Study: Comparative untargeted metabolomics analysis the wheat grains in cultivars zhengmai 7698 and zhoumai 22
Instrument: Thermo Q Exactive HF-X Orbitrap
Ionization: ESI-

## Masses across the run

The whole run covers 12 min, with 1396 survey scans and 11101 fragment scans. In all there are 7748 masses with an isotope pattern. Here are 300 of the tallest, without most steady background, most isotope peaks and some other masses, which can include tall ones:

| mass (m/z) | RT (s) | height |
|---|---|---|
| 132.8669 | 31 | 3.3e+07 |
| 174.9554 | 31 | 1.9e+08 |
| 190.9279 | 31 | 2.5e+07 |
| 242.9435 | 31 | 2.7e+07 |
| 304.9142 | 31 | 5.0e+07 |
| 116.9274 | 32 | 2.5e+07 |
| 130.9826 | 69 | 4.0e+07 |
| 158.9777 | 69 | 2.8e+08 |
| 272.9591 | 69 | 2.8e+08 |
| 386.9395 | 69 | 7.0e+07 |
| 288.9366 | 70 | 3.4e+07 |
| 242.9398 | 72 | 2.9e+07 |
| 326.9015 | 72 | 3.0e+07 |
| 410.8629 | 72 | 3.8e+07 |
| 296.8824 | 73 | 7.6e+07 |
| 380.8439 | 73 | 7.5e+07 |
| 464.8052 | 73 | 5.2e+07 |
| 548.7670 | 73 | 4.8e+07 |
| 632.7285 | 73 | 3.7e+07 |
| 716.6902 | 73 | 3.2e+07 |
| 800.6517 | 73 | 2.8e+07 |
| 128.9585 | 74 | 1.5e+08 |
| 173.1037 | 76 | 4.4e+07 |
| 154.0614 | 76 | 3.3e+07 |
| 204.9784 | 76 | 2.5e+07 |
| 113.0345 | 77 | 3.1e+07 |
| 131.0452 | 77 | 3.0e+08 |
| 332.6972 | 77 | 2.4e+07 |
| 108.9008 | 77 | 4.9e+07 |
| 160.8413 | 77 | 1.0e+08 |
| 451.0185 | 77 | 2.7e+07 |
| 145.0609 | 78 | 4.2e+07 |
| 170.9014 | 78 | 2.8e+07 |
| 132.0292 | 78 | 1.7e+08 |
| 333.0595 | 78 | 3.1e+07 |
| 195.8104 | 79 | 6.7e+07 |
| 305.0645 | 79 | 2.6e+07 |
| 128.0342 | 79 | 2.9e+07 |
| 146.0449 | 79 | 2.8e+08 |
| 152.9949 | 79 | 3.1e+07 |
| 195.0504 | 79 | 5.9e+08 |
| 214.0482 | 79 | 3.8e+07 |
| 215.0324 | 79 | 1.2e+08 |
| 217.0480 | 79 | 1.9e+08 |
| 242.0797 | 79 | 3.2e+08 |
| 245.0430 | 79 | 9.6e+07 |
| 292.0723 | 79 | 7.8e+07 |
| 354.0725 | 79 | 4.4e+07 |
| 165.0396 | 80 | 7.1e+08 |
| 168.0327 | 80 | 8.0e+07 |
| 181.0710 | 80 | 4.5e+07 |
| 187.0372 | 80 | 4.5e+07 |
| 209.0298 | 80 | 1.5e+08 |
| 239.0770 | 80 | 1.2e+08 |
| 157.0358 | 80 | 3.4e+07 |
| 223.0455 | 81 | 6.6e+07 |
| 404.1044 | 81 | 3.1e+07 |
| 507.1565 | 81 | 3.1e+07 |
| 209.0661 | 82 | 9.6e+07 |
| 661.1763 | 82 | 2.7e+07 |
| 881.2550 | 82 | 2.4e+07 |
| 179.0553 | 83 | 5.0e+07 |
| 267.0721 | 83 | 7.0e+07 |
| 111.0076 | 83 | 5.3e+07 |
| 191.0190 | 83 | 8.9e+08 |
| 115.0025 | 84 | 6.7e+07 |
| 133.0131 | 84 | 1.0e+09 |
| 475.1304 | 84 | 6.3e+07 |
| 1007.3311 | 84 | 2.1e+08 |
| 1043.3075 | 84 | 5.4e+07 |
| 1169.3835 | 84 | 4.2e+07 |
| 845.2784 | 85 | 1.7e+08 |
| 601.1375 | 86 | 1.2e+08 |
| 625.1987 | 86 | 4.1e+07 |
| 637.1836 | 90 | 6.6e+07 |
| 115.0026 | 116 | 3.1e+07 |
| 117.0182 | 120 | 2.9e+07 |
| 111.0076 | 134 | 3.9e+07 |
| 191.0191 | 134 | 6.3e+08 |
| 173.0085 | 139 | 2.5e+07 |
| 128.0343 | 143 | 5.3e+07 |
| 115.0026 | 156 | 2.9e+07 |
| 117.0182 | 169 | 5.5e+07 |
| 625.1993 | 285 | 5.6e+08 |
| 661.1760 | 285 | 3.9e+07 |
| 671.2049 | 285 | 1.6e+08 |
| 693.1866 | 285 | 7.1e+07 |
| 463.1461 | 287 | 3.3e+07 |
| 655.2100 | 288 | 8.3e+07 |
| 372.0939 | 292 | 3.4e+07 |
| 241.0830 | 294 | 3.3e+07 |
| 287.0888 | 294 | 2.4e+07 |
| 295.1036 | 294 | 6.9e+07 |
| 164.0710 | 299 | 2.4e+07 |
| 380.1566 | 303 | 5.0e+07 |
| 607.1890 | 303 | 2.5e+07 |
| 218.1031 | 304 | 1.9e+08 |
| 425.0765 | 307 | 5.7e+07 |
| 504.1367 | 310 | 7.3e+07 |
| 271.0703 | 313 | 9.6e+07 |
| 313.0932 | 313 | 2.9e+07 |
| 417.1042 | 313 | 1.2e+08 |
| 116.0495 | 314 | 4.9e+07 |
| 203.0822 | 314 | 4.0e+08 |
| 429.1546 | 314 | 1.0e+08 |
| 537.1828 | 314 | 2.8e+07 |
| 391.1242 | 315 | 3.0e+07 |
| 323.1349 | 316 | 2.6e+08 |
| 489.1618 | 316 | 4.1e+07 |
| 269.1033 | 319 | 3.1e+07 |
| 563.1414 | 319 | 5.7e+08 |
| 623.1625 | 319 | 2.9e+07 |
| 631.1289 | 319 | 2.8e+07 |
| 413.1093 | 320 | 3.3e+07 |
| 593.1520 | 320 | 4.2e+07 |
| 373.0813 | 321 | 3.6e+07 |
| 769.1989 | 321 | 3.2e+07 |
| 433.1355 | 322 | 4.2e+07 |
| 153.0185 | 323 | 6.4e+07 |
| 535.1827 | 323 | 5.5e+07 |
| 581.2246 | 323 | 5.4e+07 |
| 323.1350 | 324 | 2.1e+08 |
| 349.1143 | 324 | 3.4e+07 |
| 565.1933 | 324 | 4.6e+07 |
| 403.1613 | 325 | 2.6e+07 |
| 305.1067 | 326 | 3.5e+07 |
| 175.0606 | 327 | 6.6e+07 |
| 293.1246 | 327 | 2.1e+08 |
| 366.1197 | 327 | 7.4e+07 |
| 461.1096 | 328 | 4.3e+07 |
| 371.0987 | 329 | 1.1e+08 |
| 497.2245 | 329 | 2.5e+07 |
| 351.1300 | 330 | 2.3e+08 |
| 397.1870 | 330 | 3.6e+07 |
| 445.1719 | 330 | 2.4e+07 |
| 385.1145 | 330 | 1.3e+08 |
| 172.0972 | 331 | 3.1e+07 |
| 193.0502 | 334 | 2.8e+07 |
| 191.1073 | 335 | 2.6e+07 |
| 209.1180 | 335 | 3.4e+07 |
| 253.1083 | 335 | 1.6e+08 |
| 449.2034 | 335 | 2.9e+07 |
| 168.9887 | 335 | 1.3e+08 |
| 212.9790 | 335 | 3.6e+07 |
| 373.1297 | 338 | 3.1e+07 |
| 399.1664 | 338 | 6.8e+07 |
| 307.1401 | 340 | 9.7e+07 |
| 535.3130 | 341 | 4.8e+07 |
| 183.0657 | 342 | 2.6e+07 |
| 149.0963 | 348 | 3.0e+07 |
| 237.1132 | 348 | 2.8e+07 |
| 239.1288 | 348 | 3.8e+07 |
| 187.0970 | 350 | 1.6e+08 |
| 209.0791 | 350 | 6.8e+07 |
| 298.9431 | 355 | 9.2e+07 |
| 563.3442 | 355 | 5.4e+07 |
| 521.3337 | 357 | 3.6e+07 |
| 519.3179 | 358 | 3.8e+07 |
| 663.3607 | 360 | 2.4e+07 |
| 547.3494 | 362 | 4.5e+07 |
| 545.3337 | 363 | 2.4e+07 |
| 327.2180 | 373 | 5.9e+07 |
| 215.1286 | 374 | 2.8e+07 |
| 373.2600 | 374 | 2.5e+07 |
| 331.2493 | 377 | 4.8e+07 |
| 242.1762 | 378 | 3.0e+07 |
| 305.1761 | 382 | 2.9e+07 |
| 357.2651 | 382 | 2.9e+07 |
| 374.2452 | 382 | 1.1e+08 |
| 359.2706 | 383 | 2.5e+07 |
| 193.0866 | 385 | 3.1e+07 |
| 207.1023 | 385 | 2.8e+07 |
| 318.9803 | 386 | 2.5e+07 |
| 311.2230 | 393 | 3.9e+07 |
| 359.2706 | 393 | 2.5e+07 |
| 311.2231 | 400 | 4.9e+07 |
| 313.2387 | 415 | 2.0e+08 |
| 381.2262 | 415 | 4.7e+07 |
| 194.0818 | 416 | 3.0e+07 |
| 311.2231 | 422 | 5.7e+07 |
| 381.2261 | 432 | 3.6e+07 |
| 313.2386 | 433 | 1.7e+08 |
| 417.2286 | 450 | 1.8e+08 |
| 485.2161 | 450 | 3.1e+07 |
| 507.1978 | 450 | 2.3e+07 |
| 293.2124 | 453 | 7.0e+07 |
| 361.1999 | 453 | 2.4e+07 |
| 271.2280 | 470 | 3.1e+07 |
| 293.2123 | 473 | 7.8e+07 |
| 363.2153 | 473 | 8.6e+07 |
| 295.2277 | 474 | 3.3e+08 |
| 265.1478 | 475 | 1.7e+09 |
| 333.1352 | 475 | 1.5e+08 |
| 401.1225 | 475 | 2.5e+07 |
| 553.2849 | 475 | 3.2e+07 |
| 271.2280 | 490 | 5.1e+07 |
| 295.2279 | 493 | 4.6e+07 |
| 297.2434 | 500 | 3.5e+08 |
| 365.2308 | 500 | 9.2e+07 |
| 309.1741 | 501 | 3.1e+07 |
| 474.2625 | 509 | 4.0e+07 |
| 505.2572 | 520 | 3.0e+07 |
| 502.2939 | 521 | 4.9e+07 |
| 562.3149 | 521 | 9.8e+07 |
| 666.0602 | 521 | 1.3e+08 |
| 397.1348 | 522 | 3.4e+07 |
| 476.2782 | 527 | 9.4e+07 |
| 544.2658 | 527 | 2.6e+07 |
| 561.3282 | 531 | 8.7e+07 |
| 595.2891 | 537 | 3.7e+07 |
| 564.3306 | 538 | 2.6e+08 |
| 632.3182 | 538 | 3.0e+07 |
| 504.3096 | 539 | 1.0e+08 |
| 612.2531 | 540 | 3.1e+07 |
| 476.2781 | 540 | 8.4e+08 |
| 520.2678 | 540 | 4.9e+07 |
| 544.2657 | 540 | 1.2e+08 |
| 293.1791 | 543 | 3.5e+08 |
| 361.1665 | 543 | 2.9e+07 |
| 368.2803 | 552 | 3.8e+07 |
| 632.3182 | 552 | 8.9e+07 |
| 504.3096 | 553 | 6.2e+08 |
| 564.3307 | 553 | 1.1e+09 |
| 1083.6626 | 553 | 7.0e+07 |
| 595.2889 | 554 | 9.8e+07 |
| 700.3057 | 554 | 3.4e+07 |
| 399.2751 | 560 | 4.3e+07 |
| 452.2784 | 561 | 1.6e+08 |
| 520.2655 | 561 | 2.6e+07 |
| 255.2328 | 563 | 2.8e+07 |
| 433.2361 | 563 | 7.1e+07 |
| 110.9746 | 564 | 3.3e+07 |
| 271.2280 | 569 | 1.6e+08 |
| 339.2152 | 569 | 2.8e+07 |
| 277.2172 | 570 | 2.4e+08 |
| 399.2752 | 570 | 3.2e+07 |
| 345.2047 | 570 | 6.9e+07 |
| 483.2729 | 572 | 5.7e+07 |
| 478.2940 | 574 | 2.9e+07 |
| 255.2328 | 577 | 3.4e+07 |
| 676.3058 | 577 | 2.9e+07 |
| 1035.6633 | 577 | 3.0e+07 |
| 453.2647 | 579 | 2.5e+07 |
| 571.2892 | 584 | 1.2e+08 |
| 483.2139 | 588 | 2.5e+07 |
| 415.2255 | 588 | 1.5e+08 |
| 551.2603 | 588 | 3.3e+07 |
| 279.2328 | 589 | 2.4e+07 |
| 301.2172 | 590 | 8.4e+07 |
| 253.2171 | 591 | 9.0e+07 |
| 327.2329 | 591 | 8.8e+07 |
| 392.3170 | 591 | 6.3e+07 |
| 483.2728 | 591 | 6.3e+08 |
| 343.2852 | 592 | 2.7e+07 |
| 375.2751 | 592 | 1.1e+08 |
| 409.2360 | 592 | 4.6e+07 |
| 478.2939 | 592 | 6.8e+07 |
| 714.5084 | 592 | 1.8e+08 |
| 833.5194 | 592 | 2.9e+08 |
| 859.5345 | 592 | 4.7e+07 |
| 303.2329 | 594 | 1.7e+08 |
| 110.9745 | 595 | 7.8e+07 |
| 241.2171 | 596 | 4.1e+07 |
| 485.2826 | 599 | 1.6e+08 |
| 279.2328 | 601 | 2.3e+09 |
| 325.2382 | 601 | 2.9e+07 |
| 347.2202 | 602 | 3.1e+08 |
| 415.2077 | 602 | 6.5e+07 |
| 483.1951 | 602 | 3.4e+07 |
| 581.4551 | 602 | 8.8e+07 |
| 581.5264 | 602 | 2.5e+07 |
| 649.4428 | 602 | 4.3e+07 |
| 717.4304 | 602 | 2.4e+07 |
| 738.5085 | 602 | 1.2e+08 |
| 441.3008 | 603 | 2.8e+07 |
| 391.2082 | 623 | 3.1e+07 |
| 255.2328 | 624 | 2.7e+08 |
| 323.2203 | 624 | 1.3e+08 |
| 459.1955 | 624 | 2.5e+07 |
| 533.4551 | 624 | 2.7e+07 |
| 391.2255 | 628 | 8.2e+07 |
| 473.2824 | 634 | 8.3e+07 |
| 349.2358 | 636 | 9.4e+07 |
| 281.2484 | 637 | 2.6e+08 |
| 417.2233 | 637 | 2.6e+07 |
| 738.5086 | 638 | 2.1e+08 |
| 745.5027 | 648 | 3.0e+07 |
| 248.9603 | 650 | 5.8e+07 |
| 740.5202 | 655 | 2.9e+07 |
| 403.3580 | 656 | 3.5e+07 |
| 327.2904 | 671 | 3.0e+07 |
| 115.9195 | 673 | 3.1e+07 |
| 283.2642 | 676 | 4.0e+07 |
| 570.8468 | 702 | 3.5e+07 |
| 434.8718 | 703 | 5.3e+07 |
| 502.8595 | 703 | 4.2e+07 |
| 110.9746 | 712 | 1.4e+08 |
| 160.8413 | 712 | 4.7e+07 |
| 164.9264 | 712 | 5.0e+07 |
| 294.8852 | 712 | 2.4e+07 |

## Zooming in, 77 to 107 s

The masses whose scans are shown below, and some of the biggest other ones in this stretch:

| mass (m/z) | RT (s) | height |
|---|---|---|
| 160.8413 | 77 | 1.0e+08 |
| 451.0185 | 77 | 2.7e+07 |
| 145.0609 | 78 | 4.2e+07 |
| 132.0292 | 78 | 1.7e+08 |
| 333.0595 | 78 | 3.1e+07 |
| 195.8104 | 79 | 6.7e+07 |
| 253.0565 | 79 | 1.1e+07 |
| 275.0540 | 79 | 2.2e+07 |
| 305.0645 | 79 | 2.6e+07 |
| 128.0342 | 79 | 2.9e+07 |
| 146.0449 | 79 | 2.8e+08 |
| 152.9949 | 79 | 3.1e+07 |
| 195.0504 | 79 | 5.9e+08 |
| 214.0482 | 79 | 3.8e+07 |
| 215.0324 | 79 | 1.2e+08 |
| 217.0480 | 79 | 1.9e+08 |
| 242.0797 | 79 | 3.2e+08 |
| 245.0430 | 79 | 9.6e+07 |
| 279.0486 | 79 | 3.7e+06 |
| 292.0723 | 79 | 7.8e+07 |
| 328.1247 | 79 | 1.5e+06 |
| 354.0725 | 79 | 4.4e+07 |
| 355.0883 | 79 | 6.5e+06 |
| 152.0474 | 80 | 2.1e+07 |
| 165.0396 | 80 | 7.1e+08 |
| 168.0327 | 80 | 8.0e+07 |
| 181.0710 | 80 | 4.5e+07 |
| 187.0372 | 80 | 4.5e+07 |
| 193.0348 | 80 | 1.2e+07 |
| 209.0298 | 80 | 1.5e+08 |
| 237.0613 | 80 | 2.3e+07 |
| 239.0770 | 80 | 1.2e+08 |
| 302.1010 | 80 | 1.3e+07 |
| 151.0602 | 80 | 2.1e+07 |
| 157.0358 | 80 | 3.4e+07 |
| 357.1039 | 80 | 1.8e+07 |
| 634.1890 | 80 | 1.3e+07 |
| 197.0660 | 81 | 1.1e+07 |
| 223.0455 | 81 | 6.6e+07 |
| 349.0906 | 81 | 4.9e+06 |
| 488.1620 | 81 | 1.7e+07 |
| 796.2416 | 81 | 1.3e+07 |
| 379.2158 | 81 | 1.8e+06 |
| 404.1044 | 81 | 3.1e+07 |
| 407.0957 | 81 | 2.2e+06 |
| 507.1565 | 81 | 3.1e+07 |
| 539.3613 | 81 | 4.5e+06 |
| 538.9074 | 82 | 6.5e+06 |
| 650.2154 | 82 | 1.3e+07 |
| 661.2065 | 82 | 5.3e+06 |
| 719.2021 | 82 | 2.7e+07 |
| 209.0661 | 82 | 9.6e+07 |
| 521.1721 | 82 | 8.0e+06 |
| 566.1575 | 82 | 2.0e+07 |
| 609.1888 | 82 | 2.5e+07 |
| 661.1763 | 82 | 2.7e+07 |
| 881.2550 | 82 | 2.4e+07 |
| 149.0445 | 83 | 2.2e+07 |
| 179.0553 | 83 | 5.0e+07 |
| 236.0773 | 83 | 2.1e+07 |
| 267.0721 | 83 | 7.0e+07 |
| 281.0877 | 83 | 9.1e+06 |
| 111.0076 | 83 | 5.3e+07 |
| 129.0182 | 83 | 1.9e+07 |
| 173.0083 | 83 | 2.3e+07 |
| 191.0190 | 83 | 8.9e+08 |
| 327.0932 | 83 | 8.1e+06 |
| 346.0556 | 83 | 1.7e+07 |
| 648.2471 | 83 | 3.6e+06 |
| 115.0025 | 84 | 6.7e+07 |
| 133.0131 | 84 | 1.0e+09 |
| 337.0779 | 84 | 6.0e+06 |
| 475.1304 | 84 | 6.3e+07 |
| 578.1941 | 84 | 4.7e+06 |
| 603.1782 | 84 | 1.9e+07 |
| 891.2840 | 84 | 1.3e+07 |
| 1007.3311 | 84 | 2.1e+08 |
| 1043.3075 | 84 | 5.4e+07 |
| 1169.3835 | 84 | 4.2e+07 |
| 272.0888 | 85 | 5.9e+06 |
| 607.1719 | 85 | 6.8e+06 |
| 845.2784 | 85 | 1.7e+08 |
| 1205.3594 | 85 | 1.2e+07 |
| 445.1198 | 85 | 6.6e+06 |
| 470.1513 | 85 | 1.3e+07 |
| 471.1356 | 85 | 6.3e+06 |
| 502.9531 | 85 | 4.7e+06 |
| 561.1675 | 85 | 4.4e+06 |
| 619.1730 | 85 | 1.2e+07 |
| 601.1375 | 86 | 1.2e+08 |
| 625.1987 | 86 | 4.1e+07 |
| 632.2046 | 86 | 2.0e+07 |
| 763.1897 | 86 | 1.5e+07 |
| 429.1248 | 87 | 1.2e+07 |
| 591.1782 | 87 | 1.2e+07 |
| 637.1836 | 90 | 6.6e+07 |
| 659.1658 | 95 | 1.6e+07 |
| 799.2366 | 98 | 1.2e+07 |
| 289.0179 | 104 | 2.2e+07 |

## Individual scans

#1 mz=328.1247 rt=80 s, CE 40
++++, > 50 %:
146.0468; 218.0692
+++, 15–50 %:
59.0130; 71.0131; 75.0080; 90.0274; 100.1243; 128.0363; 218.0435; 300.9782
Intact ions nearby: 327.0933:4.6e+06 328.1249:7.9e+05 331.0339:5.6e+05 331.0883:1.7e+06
Not annotated.

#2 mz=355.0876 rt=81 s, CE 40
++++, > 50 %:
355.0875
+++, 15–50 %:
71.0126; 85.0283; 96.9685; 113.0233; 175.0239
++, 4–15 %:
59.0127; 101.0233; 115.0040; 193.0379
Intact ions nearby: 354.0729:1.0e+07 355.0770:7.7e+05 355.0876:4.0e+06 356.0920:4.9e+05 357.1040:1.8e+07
C12H19O12-; most likely C12H20O12 as [M-H]-. No structure assigned.
Assigned peaks: m/z 355.0875 C12H19O12- (precursor) | m/z 175.0239 C6H7O6- | m/z 113.0233 C5H5O3- | m/z 101.0233 C4H5O3- | m/z 85.0283 C4H5O2- | m/z 71.0126 C3H3O2- | m/z 59.0127 C2H3O2-

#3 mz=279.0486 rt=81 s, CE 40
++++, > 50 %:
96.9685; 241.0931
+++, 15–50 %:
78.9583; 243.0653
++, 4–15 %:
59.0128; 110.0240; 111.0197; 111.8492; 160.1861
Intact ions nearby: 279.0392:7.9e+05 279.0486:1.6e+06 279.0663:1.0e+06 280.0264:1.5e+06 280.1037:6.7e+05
Tentative composition C6H16O10P-. This ion alone may not settle the call. The spectrum may be mixed.

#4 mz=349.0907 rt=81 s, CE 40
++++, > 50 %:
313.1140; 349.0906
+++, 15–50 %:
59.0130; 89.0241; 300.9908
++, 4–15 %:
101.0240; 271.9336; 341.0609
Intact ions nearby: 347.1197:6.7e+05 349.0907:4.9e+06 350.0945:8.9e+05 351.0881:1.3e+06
No annotation.

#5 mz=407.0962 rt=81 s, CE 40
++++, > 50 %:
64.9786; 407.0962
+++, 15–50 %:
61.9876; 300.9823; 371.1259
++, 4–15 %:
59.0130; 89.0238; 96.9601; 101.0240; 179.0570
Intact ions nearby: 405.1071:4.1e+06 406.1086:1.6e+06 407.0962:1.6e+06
Not annotated.

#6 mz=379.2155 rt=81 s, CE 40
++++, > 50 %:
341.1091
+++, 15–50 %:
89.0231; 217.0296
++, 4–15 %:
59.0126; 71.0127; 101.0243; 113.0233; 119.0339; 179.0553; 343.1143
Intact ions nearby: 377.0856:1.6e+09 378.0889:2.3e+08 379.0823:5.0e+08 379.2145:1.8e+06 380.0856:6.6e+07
No confident match or formula. The spectrum may be mixed.

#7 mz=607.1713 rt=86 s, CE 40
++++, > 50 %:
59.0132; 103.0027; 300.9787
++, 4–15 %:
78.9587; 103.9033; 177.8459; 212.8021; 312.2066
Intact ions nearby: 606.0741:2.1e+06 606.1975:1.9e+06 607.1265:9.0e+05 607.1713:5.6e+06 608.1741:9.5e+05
Tentative composition C21H35O20-. This ion alone may not settle the call.
Assigned peaks: m/z 103.0027 C3H3O4- | m/z 59.0132 C2H3O2-

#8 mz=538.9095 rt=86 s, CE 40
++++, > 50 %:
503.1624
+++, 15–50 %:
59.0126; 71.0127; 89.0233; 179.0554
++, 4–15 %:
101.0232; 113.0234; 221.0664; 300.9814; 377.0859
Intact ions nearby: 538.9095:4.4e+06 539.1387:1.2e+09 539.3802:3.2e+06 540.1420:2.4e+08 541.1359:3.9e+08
Unassigned. The spectrum may be mixed.

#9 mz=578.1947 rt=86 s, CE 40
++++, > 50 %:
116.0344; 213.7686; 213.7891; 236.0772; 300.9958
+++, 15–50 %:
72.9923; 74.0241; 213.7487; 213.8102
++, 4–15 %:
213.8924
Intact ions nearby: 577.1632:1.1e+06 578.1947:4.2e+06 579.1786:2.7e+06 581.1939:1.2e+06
No confident match or formula.

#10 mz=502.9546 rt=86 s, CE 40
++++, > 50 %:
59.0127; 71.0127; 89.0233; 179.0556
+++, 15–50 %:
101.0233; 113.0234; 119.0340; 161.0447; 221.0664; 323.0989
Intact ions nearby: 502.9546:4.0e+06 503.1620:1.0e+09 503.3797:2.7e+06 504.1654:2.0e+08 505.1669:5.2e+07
No annotation. The spectrum may be mixed.

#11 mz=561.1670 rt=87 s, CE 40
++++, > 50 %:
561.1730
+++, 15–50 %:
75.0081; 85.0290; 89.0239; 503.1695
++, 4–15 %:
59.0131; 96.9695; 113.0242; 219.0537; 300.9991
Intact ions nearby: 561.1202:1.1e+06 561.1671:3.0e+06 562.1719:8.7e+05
No confident match or formula.

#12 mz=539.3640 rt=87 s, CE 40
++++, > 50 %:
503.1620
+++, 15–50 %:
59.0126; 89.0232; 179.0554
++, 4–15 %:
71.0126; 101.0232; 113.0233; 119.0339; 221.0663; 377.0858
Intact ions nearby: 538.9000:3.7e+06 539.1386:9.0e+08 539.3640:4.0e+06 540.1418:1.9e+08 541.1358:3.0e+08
Unassigned. The spectrum may be mixed.

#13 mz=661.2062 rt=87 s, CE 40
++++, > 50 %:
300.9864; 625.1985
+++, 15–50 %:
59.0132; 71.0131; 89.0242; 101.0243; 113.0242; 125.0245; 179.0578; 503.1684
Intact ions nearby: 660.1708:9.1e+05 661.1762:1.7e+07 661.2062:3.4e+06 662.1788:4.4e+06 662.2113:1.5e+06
Unknown. The spectrum may be mixed.

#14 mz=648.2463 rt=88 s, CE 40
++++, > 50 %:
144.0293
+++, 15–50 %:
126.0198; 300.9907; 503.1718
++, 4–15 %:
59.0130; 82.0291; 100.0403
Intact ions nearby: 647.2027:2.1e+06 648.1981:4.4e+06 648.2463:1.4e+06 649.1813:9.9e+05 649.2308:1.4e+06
No annotation. The spectrum may be mixed.

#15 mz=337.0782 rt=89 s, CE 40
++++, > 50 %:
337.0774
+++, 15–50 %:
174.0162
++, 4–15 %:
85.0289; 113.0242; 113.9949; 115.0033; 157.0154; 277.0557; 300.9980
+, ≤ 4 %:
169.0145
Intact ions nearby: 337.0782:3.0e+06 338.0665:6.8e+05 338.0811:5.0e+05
Level 3: C12H18O11 | [M-H]- | ascorbyl glucoside or isomer | O=C1OC(C(O)CO)C(O)=C1OC1OC(CO)C(O)C(O)C1O.
Assigned peaks: m/z 337.0774 C12H17O11- (precursor) | m/z 277.0557 C10H13O9- | m/z 174.0162 C6H6O6-• | m/z 115.0033 C4H3O4- | m/z 113.9949 C4H2O4-• | m/z 113.0242 C5H5O3- | m/z 85.0289 C4H5O2-

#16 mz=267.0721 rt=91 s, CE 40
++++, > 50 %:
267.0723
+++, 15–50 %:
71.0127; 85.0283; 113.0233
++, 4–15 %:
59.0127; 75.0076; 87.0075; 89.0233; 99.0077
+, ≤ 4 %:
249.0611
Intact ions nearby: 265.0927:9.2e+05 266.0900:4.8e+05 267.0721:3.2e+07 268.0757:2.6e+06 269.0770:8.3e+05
Neutral losses: C6H12O6 to 87.0075.

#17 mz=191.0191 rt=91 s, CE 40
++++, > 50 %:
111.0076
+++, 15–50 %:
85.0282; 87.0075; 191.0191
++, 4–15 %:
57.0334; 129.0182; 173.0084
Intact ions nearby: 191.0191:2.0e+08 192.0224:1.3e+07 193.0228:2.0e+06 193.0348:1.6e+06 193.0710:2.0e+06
C6H8O7, seen as [M-H]-. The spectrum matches Citric acid, O=C(O)CC(O)(CC(=O)O)C(=O)O (MSI level 2). Compound class: Organic acids and derivatives / Carboxylic acids and derivatives.
Assigned peaks: m/z 191.0191 C6H7O7- (precursor) | m/z 173.0084 C6H5O6- | m/z 129.0182 C5H5O4- | m/z 111.0076 C5H3O3- | m/z 87.0075 C3H3O3- | m/z 85.0282 C4H5O2- | m/z 57.0334 C3H5O-

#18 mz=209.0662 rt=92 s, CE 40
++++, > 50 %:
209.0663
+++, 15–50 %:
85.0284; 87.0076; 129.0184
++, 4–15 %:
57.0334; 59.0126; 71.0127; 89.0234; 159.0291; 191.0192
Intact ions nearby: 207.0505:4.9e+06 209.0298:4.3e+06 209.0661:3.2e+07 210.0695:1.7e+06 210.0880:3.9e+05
C7H13O7-; most likely C7H14O7 as [M-H]-. No structure assigned.
Assigned peaks: m/z 209.0663 C7H13O7- (precursor) | m/z 159.0291 C6H7O5- | m/z 129.0184 C5H5O4- | m/z 89.0234 C3H5O3- | m/z 87.0076 C3H3O3- | m/z 85.0284 C4H5O2- | m/z 71.0127 C3H3O2- | m/z 59.0126 C2H3O2- | m/z 57.0334 C3H5O-
Structure candidates for C7H14O7 [M-H]-, most likely first: 2,4,5,6-tetrahydroxy-3-methoxyhexanoic acid, COC(C(O)C(=O)O)C(O)C(O)CO (in silico), p=0.12 | COC(CO)C(O)C(O)C(O)C(=O)O (in silico), p=0.03 | not listed, p=0.85

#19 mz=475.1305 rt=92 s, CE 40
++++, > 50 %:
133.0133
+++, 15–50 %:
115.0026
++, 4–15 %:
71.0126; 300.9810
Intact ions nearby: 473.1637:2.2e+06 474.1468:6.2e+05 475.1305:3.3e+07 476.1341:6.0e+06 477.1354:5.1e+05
Tentative composition C16H27O16-.
Assigned peaks: m/z 133.0133 C4H5O5- | m/z 115.0026 C4H3O4- | m/z 71.0126 C3H3O2-

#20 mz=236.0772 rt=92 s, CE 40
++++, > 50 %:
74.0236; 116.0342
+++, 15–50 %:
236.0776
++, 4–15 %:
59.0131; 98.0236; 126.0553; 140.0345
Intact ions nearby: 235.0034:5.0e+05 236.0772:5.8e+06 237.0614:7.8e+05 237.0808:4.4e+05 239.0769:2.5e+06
C8H14NO7-; most likely C8H15NO7 as [M-H]-. No structure assigned. Likely class: Carboxylic acids and derivatives.
Assigned peaks: m/z 236.0776 C8H14NO7- (precursor) | m/z 140.0345 C6H6NO3- | m/z 126.0553 C6H8NO2- | m/z 116.0342 C4H6NO3- | m/z 98.0236 C4H4NO2- | m/z 74.0236 C2H4NO2- | m/z 59.0131 C2H3O2-
Structure candidates for C8H15NO7 [M-H]-, most likely first: N-acetyl-glucosaminic acid, CC(=O)NC(C(=O)O)C(O)C(O)C(O)CO, p=0.37 | NC(C(=O)O)C1OC(CO)C(O)C(O)C1O, p=0.07 | O=C(O)CNC1OC(CO)C(O)C(O)C1O, p=0.07 | not listed, p=0.49

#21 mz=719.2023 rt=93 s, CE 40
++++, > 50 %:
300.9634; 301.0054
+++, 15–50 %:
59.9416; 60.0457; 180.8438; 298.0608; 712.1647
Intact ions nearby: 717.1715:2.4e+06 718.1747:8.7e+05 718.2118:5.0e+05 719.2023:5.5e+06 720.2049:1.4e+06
Tentative formulas, best first: C37H36ClN2O11-, score 0.08.

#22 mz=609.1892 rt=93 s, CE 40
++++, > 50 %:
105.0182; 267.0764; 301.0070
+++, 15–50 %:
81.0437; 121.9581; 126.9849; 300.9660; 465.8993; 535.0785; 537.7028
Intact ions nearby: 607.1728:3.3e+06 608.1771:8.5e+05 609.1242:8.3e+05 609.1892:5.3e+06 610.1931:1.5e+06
Tentative composition C21H37O20-. This ion alone may not settle the call. Much of the strong signal is not assigned to this ion.

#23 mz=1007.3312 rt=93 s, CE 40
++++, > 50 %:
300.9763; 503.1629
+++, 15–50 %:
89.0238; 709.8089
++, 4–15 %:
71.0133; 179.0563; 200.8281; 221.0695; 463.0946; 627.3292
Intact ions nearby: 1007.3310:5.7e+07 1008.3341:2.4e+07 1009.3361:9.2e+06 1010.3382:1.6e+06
Possibly a dimer of the ion at 503.1629.

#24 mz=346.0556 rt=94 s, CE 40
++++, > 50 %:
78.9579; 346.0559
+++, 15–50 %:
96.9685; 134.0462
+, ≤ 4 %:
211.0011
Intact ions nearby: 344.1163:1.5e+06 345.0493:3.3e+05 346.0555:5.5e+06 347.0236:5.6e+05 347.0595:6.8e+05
Neutral formula C10H14N5O7P ([M-H]-); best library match adenosine 5'-monophosphate, SMILES Nc1ncnc2c1ncn2C1OC(COP(=O)(O)O)C(O)C1O. The spectrum does not separate it from 3'-AMP (Nc1ncnc2c1ncn2C1OC(CO)C(OP(=O)(O)O)C1O). Compound class: Nucleosides, nucleotides, and analogues > Purine nucleotides.
Assigned peaks: m/z 346.0559 C10H13N5O7P- (precursor) | m/z 211.0011 C6H4N4O3P- | m/z 134.0462 C5H4N5- | m/z 96.9685 H2O4P- | m/z 78.9579 O3P-

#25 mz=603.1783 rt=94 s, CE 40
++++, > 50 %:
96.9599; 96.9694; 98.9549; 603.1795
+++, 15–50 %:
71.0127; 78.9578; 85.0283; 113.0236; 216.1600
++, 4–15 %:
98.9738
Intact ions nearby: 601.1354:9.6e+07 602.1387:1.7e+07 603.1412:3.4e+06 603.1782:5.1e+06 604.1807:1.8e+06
No annotation.

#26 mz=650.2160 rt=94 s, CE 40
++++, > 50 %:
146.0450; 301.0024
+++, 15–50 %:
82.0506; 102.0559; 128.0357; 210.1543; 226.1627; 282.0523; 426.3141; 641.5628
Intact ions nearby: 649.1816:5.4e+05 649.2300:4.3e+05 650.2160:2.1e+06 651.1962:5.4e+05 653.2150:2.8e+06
Unknown.

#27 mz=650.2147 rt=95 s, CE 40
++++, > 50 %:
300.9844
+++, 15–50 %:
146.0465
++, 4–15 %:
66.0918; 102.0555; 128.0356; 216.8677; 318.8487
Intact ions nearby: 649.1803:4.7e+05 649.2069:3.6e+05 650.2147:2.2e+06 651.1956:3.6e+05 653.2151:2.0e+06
Unknown.

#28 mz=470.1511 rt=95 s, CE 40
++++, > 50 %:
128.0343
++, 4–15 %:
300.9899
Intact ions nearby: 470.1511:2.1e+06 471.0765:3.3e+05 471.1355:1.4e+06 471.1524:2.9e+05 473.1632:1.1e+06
Tentative composition C17H28NO14-.
Assigned peaks: m/z 300.9899 C6H7NO13-• | m/z 128.0343 C5H6NO3-
Structure candidates for C17H29NO14 [M-H]-, most likely first: Glycan 6-Sialylgalactose, CC(=O)NC1C(O)CC(OCC2OC(O)C(O)C(O)C2O)(C(=O)O)OC1C(O)C(O)CO, p=0.16 | NC(CCC(=O)OCC1OC(OC2C(CO)OC(O)C(O)C2O)C(O)C(O)C1O)C(=O)O, p=0.07 | NC(CCC(=O)OCC1OC(OC2(CO)OC(CO)C(O)C2O)C(O)C(O)C1O)C(=O)O, p=0.06 | NC(CCC(=O)OC1C(OC2C(CO)OC(O)C(O)C2O)OC(CO)C(O)C1O)C(=O)O, p=0.04 | not listed, p=0.67

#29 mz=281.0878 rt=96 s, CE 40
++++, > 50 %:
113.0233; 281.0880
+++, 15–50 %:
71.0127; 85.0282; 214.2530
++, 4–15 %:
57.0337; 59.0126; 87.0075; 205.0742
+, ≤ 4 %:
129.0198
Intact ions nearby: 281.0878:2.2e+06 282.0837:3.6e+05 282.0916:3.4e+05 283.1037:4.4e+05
No confident match or formula.

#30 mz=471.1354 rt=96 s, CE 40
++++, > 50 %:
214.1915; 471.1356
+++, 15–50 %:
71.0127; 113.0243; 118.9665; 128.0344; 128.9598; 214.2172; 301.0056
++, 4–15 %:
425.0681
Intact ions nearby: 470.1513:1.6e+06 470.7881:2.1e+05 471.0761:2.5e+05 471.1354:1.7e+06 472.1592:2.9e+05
No confident match or formula.

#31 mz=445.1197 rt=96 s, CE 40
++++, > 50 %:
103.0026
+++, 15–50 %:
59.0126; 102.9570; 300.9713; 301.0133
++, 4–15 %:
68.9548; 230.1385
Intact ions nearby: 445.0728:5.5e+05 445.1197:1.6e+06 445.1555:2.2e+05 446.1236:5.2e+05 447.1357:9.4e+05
Tentative composition C15H25O15-. A better scan would help confirm this.
Assigned peaks: m/z 103.0026 C3H3O4- | m/z 59.0126 C2H3O2-

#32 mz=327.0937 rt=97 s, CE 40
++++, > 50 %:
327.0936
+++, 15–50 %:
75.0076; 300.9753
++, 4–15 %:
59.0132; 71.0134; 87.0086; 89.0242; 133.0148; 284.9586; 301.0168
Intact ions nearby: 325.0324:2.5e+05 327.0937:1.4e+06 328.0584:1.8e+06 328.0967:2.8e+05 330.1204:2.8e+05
Not annotated.

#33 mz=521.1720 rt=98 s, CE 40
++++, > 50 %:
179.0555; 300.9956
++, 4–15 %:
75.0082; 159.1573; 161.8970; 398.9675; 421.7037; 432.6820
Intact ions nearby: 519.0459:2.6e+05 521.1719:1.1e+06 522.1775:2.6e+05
Tentative composition C18H33O17-. This ion alone may not settle the call. Much of the strong signal is not assigned to this ion.

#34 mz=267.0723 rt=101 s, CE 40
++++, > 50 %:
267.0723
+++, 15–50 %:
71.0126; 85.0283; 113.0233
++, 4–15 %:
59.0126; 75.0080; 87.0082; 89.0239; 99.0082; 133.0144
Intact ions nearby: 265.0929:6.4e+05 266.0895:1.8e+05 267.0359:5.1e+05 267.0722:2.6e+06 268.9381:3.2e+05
Neutral losses: C6H12O6 to 87.0082.

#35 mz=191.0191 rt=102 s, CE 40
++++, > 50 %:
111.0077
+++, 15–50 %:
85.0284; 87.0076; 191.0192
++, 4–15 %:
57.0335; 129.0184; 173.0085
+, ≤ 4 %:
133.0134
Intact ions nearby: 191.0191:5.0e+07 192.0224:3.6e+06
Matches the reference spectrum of Citric acid. Formula C6H8O7, ion [M-H]-, structure O=C(O)CC(O)(CC(=O)O)C(=O)O. Belongs to Organic acids and derivatives > Carboxylic acids and derivatives.
Assigned peaks: m/z 191.0192 C6H7O7- (precursor) | m/z 173.0085 C6H5O6- | m/z 129.0184 C5H5O4- | m/z 111.0077 C5H3O3- | m/z 87.0076 C3H3O3- | m/z 85.0284 C4H5O2- | m/z 57.0335 C3H5O-

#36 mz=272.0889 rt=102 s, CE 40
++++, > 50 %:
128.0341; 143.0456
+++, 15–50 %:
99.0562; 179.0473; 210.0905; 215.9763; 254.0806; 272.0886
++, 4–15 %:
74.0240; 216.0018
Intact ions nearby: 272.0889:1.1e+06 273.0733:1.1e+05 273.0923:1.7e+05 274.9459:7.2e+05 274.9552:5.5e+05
Composition C10H14N3O6-; not identified further. Likely class: Carboxylic acids and derivatives.
Assigned peaks: m/z 272.0886 C10H14N3O6- (precursor) | m/z 143.0456 C5H7N2O3- | m/z 128.0341 C5H6NO3- | m/z 99.0562 C4H7N2O- | m/z 74.0240 C2H4NO2-

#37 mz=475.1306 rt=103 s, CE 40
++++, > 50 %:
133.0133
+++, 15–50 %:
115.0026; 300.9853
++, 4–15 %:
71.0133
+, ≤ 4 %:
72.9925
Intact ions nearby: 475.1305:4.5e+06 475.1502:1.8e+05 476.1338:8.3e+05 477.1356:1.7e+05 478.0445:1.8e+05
Tentative composition C16H27O16-.
Assigned peaks: m/z 133.0133 C4H5O5- | m/z 115.0026 C4H3O4- | m/z 71.0133 C3H3O2-

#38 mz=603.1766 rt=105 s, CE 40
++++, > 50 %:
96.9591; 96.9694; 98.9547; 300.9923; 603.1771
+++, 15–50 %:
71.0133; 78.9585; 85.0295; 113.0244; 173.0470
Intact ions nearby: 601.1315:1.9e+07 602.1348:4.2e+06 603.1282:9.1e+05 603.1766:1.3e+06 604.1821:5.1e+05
Tentative composition C22H35O19-. A better scan would help confirm this. Much of the strong signal is not assigned to this ion.

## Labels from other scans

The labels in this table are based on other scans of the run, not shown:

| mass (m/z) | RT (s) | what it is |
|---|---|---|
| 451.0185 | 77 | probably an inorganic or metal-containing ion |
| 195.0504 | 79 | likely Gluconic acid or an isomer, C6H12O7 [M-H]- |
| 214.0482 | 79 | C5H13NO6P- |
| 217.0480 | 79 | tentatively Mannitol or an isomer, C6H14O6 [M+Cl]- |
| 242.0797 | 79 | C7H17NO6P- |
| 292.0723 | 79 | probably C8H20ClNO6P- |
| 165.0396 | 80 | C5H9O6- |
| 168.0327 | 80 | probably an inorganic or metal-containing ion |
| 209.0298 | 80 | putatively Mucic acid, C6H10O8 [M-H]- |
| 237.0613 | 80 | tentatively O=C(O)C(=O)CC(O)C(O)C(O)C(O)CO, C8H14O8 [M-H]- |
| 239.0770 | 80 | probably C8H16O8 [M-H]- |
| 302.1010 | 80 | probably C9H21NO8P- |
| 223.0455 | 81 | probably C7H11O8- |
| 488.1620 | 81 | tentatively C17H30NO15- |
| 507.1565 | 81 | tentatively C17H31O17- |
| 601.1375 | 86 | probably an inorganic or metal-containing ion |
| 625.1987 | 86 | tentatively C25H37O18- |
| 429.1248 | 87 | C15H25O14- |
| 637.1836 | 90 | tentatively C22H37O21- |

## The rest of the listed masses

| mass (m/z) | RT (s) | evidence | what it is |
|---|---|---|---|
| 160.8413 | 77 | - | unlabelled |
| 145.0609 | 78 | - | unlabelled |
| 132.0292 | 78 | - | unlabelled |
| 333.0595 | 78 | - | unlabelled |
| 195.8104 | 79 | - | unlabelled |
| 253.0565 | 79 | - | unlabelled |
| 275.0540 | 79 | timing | probably [M+Cl]- of the molecule that gives 239.0770 (C8H16O8) |
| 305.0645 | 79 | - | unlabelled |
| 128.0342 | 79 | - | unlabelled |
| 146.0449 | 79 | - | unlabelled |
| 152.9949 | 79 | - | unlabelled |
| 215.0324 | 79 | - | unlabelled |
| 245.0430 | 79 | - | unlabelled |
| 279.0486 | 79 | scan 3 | tentatively C6H16O10P- (the spectrum may be mixed) |
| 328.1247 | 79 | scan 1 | unlabelled |
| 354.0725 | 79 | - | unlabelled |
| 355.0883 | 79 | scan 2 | probably C12H20O12 [M-H]- |
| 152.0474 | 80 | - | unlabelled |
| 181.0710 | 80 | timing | probably [M-H]- of the molecule that gives 217.0480 (tentatively Mannitol or an isomer) |
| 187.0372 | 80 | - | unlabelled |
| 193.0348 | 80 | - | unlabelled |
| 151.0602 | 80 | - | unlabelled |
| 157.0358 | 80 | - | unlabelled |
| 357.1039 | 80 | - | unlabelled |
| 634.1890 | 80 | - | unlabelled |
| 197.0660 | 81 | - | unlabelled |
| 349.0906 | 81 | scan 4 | unlabelled |
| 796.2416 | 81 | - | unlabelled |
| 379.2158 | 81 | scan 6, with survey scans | probably an isotope peak of 377.2165 |
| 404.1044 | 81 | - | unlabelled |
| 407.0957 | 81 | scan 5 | unlabelled |
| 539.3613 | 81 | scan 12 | unlabelled |
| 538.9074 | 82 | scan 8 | unlabelled |
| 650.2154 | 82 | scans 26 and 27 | unlabelled |
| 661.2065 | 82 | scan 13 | unlabelled |
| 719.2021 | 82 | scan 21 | unlabelled |
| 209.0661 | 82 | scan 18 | probably C7H14O7 [M-H]- |
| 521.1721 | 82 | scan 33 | tentatively C18H33O17- (the spectrum may be mixed) |
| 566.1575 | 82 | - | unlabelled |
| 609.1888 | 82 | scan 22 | tentatively C21H37O20- (the spectrum may be mixed) |
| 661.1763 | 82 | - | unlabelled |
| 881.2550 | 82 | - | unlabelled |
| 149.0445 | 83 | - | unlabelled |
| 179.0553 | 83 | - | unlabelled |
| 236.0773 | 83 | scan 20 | probably C8H15NO7 [M-H]- |
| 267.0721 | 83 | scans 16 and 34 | unlabelled |
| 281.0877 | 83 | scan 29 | unlabelled |
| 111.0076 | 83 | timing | probably an in-source fragment of the molecule that gives 191.0190 (putatively Citric acid) |
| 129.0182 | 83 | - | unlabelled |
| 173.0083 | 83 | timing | probably [M-H-H2O]- of the molecule that gives 191.0190 (putatively Citric acid) |
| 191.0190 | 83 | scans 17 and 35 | putatively Citric acid, C6H8O7 [M-H]- |
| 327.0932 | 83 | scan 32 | unlabelled |
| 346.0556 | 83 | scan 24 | putatively adenosine 5'-monophosphate or an isomer, C10H14N5O7P [M-H]- |
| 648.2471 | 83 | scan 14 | unlabelled |
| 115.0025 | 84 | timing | probably an in-source fragment of the molecule that gives 475.1304 (tentatively C16H27O16-) |
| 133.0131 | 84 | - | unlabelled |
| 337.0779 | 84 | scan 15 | tentatively ascorbyl glucoside or an isomer, C12H18O11 [M-H]- |
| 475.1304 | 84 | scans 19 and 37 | tentatively C16H27O16- |
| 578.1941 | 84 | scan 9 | unlabelled |
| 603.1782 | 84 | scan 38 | tentatively C22H35O19- (the spectrum may be mixed) |
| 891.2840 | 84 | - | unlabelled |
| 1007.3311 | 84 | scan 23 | unlabelled |
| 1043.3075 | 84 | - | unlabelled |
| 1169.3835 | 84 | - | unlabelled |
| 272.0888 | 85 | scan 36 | C10H14N3O6- |
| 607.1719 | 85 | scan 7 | tentatively C21H35O20- |
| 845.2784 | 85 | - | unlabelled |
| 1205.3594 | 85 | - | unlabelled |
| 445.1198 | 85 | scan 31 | tentatively C15H25O15- |
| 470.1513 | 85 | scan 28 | tentatively C17H28NO14- |
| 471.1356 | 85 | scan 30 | unlabelled |
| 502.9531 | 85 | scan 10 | unlabelled |
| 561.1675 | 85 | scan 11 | unlabelled |
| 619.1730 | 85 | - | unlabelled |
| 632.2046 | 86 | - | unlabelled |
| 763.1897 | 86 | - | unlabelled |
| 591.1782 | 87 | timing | probably [M-H]- of the molecule that gives 637.1836 (tentatively C21H36O19) |
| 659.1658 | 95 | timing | probably [M-H+HCOONa]- of the molecule that gives 637.1836 (tentatively C21H36O19) |
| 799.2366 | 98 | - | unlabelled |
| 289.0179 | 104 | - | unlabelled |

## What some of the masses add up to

- At 79 s, 2 masses probably come from one molecule, tentatively Mannitol or an isomer (C6H14O6): 217.0480 [M+Cl]- and 181.0710 [M-H]-.
- At 80 s, 2 masses probably come from one molecule, C8H16O8: 239.0770 [M-H]- and 275.0540 [M+Cl]-.
- At 83 s, 3 masses probably come from one molecule, putatively Citric acid (C6H8O7): 191.0190 [M-H]-, 173.0083 [M-H-H2O]- and 111.0076 fragment.
- At 90 s, 3 masses probably come from one molecule, C21H36O19: 637.1836 [M+HCOO]-, 591.1782 [M-H]- and 659.1658 [M-H+HCOONa]-.